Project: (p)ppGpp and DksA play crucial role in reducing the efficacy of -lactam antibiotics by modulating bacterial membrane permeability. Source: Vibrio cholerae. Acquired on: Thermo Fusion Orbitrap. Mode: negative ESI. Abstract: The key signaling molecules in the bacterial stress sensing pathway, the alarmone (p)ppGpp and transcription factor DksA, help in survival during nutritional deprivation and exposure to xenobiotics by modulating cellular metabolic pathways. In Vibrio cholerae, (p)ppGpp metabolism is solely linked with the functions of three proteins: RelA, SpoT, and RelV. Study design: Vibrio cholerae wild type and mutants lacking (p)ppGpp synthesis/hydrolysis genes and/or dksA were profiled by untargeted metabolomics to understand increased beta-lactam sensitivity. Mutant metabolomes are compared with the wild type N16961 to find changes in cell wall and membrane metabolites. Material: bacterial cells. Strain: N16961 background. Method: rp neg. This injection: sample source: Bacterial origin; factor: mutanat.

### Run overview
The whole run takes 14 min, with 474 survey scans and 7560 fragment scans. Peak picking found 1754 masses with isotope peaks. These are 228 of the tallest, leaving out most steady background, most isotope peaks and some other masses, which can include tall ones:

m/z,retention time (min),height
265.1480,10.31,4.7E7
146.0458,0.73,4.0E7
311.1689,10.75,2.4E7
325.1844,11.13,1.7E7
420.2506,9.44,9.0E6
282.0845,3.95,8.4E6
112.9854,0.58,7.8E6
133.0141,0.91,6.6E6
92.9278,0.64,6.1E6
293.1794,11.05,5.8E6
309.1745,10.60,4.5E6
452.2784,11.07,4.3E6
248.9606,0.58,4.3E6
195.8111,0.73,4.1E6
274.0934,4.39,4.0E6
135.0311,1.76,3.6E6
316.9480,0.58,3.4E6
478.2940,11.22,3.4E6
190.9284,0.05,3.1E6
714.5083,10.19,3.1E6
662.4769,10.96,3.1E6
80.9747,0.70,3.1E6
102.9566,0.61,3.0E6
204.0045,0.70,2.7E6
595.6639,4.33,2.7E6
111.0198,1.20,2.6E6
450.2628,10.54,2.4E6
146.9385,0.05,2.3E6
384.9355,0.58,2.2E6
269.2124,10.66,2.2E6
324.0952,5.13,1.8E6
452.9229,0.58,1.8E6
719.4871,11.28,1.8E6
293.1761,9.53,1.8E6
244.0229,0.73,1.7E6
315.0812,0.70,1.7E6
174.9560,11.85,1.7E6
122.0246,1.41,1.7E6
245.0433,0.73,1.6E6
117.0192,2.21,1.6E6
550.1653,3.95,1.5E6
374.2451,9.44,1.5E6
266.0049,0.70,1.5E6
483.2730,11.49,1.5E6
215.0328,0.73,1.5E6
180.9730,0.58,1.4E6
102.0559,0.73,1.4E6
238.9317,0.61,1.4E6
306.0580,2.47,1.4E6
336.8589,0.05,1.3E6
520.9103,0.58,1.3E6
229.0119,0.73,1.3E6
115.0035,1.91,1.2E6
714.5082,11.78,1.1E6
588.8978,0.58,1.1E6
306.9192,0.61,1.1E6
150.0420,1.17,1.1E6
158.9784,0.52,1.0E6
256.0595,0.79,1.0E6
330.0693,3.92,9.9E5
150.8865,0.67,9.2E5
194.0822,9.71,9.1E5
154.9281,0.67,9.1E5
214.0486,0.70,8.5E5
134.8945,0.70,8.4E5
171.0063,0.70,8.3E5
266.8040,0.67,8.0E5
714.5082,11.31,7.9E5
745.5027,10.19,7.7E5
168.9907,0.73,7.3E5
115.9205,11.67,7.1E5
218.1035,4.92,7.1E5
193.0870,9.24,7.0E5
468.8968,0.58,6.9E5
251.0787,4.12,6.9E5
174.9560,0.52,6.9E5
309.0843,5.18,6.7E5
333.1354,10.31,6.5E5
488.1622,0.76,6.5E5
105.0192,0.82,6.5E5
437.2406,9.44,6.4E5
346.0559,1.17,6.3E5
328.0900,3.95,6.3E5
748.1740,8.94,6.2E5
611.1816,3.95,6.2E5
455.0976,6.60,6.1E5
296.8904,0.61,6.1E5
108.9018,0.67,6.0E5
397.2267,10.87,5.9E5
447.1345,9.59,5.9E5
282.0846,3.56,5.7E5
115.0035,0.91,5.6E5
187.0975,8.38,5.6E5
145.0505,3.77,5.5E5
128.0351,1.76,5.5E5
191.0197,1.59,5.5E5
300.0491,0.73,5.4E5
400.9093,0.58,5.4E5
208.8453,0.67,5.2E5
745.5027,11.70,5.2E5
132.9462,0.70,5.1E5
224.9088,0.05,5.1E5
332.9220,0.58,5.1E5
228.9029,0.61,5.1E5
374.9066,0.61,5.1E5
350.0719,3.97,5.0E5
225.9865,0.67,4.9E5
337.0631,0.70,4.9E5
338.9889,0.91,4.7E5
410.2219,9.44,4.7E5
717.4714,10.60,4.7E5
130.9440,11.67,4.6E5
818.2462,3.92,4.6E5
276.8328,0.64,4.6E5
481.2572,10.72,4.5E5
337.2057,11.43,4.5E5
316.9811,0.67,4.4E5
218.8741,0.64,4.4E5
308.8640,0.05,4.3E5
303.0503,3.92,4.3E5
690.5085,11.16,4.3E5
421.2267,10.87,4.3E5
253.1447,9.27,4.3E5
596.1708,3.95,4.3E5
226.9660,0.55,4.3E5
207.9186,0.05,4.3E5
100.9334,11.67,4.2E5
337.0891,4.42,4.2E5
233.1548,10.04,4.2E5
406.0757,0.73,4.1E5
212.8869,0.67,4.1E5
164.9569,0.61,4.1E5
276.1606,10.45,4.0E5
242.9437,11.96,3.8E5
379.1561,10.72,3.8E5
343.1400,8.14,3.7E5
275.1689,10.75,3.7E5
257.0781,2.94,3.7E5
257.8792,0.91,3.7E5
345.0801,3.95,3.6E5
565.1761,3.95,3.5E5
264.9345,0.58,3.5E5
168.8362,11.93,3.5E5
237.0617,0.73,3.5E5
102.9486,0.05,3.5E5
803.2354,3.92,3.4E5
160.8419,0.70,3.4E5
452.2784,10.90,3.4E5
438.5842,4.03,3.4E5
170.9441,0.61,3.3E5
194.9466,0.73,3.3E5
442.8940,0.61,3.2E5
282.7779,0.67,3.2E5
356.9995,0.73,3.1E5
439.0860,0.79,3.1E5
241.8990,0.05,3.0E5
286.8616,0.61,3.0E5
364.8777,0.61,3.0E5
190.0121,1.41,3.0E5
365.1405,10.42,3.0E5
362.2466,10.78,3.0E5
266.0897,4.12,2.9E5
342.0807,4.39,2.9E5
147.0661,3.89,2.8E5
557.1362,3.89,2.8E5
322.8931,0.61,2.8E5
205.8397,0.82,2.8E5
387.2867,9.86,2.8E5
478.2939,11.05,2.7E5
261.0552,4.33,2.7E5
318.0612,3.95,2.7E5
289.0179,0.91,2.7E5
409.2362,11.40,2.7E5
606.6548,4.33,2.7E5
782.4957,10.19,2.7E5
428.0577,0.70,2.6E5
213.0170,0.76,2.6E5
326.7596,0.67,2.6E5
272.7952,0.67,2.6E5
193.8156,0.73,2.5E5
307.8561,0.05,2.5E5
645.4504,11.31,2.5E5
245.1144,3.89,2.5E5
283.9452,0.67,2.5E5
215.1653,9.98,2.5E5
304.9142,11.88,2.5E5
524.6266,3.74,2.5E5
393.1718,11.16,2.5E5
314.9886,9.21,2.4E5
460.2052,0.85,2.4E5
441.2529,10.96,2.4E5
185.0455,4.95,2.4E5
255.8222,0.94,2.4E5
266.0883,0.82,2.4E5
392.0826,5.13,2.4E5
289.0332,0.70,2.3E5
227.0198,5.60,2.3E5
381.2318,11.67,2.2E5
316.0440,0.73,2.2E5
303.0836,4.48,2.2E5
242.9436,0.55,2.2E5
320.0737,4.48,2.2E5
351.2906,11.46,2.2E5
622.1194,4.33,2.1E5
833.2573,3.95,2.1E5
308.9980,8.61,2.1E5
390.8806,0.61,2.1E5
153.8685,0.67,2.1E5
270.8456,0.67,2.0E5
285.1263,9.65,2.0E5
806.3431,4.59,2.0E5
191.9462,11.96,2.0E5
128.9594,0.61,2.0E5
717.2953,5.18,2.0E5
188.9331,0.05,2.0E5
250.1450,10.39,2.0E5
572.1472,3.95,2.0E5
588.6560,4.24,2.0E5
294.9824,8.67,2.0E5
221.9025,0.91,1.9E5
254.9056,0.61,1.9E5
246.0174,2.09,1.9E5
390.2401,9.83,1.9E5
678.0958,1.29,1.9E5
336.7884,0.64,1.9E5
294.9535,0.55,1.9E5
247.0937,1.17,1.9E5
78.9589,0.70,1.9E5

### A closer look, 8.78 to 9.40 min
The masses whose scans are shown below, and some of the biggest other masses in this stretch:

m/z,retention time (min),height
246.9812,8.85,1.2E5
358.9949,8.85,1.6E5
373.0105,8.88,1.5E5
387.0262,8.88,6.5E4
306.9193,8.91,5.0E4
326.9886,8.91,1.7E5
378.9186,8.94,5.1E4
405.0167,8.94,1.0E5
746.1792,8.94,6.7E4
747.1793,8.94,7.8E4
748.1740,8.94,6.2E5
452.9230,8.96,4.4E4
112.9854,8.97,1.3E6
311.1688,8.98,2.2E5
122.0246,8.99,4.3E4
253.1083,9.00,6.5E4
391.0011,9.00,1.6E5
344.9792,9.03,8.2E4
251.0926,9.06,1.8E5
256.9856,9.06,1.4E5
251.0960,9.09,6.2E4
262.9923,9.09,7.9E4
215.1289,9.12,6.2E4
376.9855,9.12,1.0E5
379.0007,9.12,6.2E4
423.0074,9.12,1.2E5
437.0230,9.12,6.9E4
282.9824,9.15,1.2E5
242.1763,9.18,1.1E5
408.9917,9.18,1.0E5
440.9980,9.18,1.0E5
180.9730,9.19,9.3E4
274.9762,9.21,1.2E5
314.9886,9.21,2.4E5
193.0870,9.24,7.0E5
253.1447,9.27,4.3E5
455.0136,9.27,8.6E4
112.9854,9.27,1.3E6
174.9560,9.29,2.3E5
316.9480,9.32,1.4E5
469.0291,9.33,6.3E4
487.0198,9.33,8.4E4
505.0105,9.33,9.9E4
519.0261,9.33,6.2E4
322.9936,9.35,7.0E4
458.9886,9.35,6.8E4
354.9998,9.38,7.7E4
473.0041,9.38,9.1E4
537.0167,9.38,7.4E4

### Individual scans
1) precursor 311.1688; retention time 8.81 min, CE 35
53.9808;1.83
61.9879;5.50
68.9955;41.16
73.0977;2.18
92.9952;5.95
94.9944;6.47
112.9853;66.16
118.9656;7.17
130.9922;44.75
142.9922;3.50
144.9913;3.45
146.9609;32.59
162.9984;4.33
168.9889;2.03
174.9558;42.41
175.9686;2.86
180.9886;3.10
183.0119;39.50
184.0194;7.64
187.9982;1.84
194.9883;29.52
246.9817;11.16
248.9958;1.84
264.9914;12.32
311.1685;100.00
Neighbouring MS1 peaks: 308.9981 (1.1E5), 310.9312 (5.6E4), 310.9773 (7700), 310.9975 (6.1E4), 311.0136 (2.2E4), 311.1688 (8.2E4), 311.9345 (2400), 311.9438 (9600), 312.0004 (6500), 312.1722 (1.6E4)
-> Ion formula probably C17H27O3S-. This spectrum alone may not be enough to confirm it. Some main peaks are unassigned, so the spectrum may be mixed. The spectrum may be mixed.

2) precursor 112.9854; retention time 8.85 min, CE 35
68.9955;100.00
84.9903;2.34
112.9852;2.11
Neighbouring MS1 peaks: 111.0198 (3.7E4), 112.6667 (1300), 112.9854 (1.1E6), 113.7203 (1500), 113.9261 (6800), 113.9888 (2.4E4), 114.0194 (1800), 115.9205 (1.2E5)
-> Likely Trifluoroacetic acid, O=C(O)C(F)(F)F (C2HF3O2, [M-H]-). Class: Carboxylic acids and derivatives.
Peaks: m/z 112.9852 C2F3O2- (precursor) | m/z 68.9955 CF3- (loss of CO2)
Candidates for C2HF3O2 [M-H]-, with the chance of each: Trifluoroacetic acid, O=C(O)C(F)(F)F, p=81% | other, p=19%

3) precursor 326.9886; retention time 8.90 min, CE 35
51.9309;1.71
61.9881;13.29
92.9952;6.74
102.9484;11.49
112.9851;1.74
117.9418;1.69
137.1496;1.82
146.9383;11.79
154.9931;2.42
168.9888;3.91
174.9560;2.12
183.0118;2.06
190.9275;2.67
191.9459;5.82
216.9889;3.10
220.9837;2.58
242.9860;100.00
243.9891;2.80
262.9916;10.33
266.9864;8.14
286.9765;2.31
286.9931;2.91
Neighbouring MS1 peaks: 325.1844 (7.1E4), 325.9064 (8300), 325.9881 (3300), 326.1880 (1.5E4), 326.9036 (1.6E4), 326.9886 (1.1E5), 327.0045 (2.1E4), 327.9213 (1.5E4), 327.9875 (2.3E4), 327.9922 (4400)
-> Reads as inorganic or metal-containing ion.

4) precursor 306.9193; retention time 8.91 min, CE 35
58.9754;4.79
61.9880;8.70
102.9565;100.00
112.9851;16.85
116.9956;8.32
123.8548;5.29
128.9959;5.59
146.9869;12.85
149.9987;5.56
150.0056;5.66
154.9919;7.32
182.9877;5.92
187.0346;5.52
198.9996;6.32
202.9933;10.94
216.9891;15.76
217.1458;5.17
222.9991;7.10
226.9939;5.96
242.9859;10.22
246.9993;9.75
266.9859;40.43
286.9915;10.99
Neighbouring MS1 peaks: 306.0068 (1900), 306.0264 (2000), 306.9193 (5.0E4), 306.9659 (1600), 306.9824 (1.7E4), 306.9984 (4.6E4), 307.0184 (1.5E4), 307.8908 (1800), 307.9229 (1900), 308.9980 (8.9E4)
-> Likely salt cluster ion: C4O4ClF6Na2-. The spectrum may be mixed.

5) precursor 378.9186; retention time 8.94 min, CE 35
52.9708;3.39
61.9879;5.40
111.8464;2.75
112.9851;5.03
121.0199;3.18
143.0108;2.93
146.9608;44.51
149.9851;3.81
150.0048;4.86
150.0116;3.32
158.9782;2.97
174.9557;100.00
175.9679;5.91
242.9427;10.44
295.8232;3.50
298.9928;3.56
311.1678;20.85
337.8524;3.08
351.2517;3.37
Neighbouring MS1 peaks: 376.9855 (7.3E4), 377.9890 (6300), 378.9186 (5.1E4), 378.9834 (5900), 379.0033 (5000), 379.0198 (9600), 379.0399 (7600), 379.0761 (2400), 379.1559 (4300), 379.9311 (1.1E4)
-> Reads as inorganic or metal-containing ion.

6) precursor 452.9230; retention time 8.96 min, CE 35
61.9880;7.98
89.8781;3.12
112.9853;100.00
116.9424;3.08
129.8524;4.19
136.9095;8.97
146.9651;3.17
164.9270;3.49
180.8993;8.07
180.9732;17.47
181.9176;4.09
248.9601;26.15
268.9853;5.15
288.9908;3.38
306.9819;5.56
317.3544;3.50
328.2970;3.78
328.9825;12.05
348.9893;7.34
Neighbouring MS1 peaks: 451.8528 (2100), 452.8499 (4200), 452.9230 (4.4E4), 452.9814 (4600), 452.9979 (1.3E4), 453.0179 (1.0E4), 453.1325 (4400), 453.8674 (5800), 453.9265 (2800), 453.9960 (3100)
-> Reads as inorganic or metal-containing ion.

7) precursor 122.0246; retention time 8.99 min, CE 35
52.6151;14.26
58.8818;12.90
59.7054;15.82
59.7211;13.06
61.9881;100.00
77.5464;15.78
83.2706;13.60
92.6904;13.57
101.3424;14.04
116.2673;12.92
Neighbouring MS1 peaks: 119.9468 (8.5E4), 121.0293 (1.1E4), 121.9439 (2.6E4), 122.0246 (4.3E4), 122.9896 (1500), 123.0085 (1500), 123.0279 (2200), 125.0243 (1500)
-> Ion formula probably C6H4NO2-. A better scan would help confirm this. Some main peaks are unassigned, so the spectrum may be mixed.

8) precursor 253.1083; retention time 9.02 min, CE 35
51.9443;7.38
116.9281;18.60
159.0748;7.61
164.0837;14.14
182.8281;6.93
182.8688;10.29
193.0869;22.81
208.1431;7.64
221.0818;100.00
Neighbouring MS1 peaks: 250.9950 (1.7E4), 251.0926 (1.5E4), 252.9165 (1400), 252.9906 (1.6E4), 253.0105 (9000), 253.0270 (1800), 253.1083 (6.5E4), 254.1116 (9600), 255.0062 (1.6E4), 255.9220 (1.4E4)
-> Composition C13H17O5-; not identified further.
Peaks: m/z 221.0818 C12H13O4- (loss of CH4O) | m/z 193.0869 C11H13O3- (loss of C2H4O2) | m/z 164.0837 C10H12O2-•

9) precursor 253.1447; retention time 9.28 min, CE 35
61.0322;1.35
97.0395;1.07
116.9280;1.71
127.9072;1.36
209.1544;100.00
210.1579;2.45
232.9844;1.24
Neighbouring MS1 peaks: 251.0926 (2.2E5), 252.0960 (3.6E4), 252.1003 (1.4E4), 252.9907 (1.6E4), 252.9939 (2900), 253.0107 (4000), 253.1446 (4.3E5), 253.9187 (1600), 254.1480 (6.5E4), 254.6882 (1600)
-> Likely formula C14H22O4 ([M-H]-, ion C14H21O4-).
Peaks: m/z 209.1544 C13H21O2- (loss of CO2)
Candidates for C14H22O4 [M-H]-, with the chance of each: C=C1C(=O)OC(CCCCCCCC)C1C(=O)O, p=15% | other, p=85%

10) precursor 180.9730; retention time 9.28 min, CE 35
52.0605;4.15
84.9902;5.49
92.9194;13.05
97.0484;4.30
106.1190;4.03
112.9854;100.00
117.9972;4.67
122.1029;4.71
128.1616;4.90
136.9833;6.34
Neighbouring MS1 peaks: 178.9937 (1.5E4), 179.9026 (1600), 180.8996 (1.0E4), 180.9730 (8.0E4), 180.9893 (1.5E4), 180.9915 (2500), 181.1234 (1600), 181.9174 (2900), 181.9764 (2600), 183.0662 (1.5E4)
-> Likely Trifluoroacetic acid, O=C(O)C(F)(F)F (C2HF3O2, [M-H+HCOONa]-). Class: Carboxylic acids and derivatives. This ion alone may not settle the call.
Peaks: m/z 136.9833 C2HF3NaO2- (loss of CO2) | m/z 112.9854 C2F3O2- (loss of CHNaO2) | m/z 84.9902 CF3O- (loss of C2HNaO3)

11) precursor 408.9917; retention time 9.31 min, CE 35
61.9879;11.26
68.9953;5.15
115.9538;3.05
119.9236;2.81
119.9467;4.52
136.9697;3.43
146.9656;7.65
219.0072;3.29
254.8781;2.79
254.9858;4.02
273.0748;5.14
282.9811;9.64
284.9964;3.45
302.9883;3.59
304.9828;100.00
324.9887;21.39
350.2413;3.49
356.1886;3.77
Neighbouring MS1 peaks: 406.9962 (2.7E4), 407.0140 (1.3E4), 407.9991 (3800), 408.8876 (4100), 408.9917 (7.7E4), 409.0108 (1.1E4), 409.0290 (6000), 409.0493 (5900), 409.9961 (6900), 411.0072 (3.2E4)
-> Reads as inorganic or metal-containing ion.

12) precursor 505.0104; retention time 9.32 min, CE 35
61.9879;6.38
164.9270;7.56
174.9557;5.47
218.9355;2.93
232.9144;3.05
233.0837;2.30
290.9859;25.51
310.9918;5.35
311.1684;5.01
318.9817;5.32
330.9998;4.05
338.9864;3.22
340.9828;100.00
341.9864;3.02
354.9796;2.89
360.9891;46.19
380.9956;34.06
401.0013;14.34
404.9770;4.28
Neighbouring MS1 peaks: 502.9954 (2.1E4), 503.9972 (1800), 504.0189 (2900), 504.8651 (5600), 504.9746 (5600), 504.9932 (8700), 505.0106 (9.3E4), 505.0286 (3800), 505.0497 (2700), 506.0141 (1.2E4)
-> Reads as inorganic or metal-containing ion.

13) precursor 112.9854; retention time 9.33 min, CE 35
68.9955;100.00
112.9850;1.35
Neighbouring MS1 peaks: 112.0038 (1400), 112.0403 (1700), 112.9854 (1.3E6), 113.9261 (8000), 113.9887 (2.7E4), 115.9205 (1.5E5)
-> Likely Trifluoroacetic acid, O=C(O)C(F)(F)F (C2HF3O2, [M-H]-). Class: Carboxylic acids and derivatives. A better scan would help confirm this.
Peaks: m/z 112.9850 C2F3O2- (precursor) | m/z 68.9955 CF3- (loss of CO2)
Candidates for C2HF3O2 [M-H]-, with the chance of each: Trifluoroacetic acid, O=C(O)C(F)(F)F, p=77% | other, p=23%

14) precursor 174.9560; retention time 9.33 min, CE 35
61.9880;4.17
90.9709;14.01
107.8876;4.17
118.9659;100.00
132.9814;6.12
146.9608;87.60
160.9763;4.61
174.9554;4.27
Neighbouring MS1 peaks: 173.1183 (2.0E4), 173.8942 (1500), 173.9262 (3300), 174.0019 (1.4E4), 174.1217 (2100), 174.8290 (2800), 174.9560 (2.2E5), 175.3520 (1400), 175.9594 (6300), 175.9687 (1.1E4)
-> Likely calcium adduct ion: CaC3H3O6-.

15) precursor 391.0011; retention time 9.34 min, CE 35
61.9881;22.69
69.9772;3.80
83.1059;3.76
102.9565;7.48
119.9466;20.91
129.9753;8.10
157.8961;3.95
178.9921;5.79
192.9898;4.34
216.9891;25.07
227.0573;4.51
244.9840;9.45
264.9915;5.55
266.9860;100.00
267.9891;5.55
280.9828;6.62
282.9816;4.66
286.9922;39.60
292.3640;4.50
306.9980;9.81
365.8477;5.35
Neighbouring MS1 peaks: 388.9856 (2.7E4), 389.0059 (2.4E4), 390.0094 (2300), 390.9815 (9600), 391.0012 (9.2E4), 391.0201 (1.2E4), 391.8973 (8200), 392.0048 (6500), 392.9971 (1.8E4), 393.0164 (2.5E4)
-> Reads as inorganic or metal-containing ion. A better scan would help confirm this.

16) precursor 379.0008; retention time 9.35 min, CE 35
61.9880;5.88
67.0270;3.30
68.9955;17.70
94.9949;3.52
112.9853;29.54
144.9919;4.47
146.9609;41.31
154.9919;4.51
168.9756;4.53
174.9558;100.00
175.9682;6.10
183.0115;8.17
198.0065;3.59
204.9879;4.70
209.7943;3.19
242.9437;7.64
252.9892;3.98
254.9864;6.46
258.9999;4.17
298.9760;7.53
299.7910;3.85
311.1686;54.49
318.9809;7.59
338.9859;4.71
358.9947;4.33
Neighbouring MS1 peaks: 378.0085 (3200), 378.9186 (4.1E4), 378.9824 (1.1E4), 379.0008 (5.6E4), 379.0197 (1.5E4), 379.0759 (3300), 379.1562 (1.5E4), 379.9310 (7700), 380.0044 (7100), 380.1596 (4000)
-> Reads as inorganic or metal-containing ion. The spectrum may be mixed.

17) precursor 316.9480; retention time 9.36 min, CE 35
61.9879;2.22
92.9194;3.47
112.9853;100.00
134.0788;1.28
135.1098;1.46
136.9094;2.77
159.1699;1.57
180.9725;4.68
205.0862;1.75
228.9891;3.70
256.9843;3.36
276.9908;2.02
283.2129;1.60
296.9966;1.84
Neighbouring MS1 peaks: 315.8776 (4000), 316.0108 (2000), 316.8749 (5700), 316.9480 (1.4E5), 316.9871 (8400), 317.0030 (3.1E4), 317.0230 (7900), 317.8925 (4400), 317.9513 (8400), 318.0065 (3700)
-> Reads as inorganic or metal-containing ion.

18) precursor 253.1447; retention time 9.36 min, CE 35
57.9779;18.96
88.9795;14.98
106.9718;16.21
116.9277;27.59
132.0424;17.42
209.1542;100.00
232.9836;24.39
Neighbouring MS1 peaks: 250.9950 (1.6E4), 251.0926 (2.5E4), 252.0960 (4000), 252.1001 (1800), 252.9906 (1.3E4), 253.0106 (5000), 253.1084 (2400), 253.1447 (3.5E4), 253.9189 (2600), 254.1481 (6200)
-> Likely formula C14H22O4 ([M-H]-, ion C14H21O4-).
Peaks: m/z 209.1542 C13H21O2- (loss of CO2)
Candidates for C14H22O4 [M-H]-, with the chance of each: C=C1C(=O)OC(CCCCCCCC)C1C(=O)O, p=13% | other, p=87%

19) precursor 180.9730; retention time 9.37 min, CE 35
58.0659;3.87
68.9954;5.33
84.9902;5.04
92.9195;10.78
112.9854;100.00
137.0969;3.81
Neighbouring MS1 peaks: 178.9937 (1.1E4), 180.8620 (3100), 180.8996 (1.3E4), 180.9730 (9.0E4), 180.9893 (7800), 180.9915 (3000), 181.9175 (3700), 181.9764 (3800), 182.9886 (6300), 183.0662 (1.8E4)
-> Likely Trifluoroacetic acid, O=C(O)C(F)(F)F (C2HF3O2, [M-H+HCOONa]-). This ion alone may not settle the call.
Peaks: m/z 112.9854 C2F3O2- (loss of CHNaO2) | m/z 84.9902 CF3O- (loss of C2HNaO3) | m/z 68.9954 CF3- (loss of C2HNaO4)

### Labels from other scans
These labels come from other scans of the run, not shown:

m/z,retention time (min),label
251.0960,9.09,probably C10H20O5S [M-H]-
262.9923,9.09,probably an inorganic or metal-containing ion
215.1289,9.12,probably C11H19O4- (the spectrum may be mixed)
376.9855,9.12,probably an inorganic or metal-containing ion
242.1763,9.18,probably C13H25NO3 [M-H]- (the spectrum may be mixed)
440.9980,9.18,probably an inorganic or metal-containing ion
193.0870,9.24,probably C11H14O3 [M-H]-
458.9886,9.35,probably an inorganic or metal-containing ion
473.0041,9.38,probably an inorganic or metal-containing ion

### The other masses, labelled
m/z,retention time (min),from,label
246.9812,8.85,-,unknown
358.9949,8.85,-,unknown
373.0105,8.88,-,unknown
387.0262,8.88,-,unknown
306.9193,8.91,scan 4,probably a salt cluster ion
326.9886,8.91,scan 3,probably an inorganic or metal-containing ion
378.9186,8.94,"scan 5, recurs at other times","probably an inorganic or metal-containing ion (perhaps background, or a peak's tail)"
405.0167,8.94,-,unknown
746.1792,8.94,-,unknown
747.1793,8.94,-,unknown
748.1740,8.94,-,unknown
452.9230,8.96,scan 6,probably an inorganic or metal-containing ion
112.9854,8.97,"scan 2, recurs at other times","likely Trifluoroacetic acid, C2HF3O2 [M-H]-, usually a lab contaminant (perhaps background, or a peak's tail)"
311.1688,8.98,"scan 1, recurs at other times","tentatively C17H27O3S- (the spectrum may be mixed) (perhaps background, or a peak's tail)"
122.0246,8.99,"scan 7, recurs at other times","tentatively C6H4NO2- (the spectrum may be mixed) (perhaps background, or a peak's tail)"
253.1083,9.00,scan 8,C13H17O5-
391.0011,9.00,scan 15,probably an inorganic or metal-containing ion
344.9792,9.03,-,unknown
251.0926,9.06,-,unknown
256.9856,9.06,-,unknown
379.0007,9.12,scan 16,probably an inorganic or metal-containing ion
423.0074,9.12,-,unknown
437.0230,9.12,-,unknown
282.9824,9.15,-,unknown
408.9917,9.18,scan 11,probably an inorganic or metal-containing ion
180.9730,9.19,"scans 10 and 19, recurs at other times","likely Trifluoroacetic acid, C2HF3O2 [M-H+HCOONa]-, usually a lab contaminant (perhaps background, or a peak's tail)"
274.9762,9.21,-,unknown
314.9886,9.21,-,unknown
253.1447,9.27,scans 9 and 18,probably C14H22O4 [M-H]-
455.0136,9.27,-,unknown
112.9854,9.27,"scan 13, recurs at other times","likely Trifluoroacetic acid, C2HF3O2 [M-H]-, usually a lab contaminant (perhaps background, or a peak's tail)"
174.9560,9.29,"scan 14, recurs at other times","probably a calcium adduct ion (perhaps background, or a peak's tail)"
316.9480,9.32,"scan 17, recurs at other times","probably an inorganic or metal-containing ion (perhaps background, or a peak's tail)"
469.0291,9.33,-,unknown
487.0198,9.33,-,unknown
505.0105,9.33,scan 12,probably an inorganic or metal-containing ion
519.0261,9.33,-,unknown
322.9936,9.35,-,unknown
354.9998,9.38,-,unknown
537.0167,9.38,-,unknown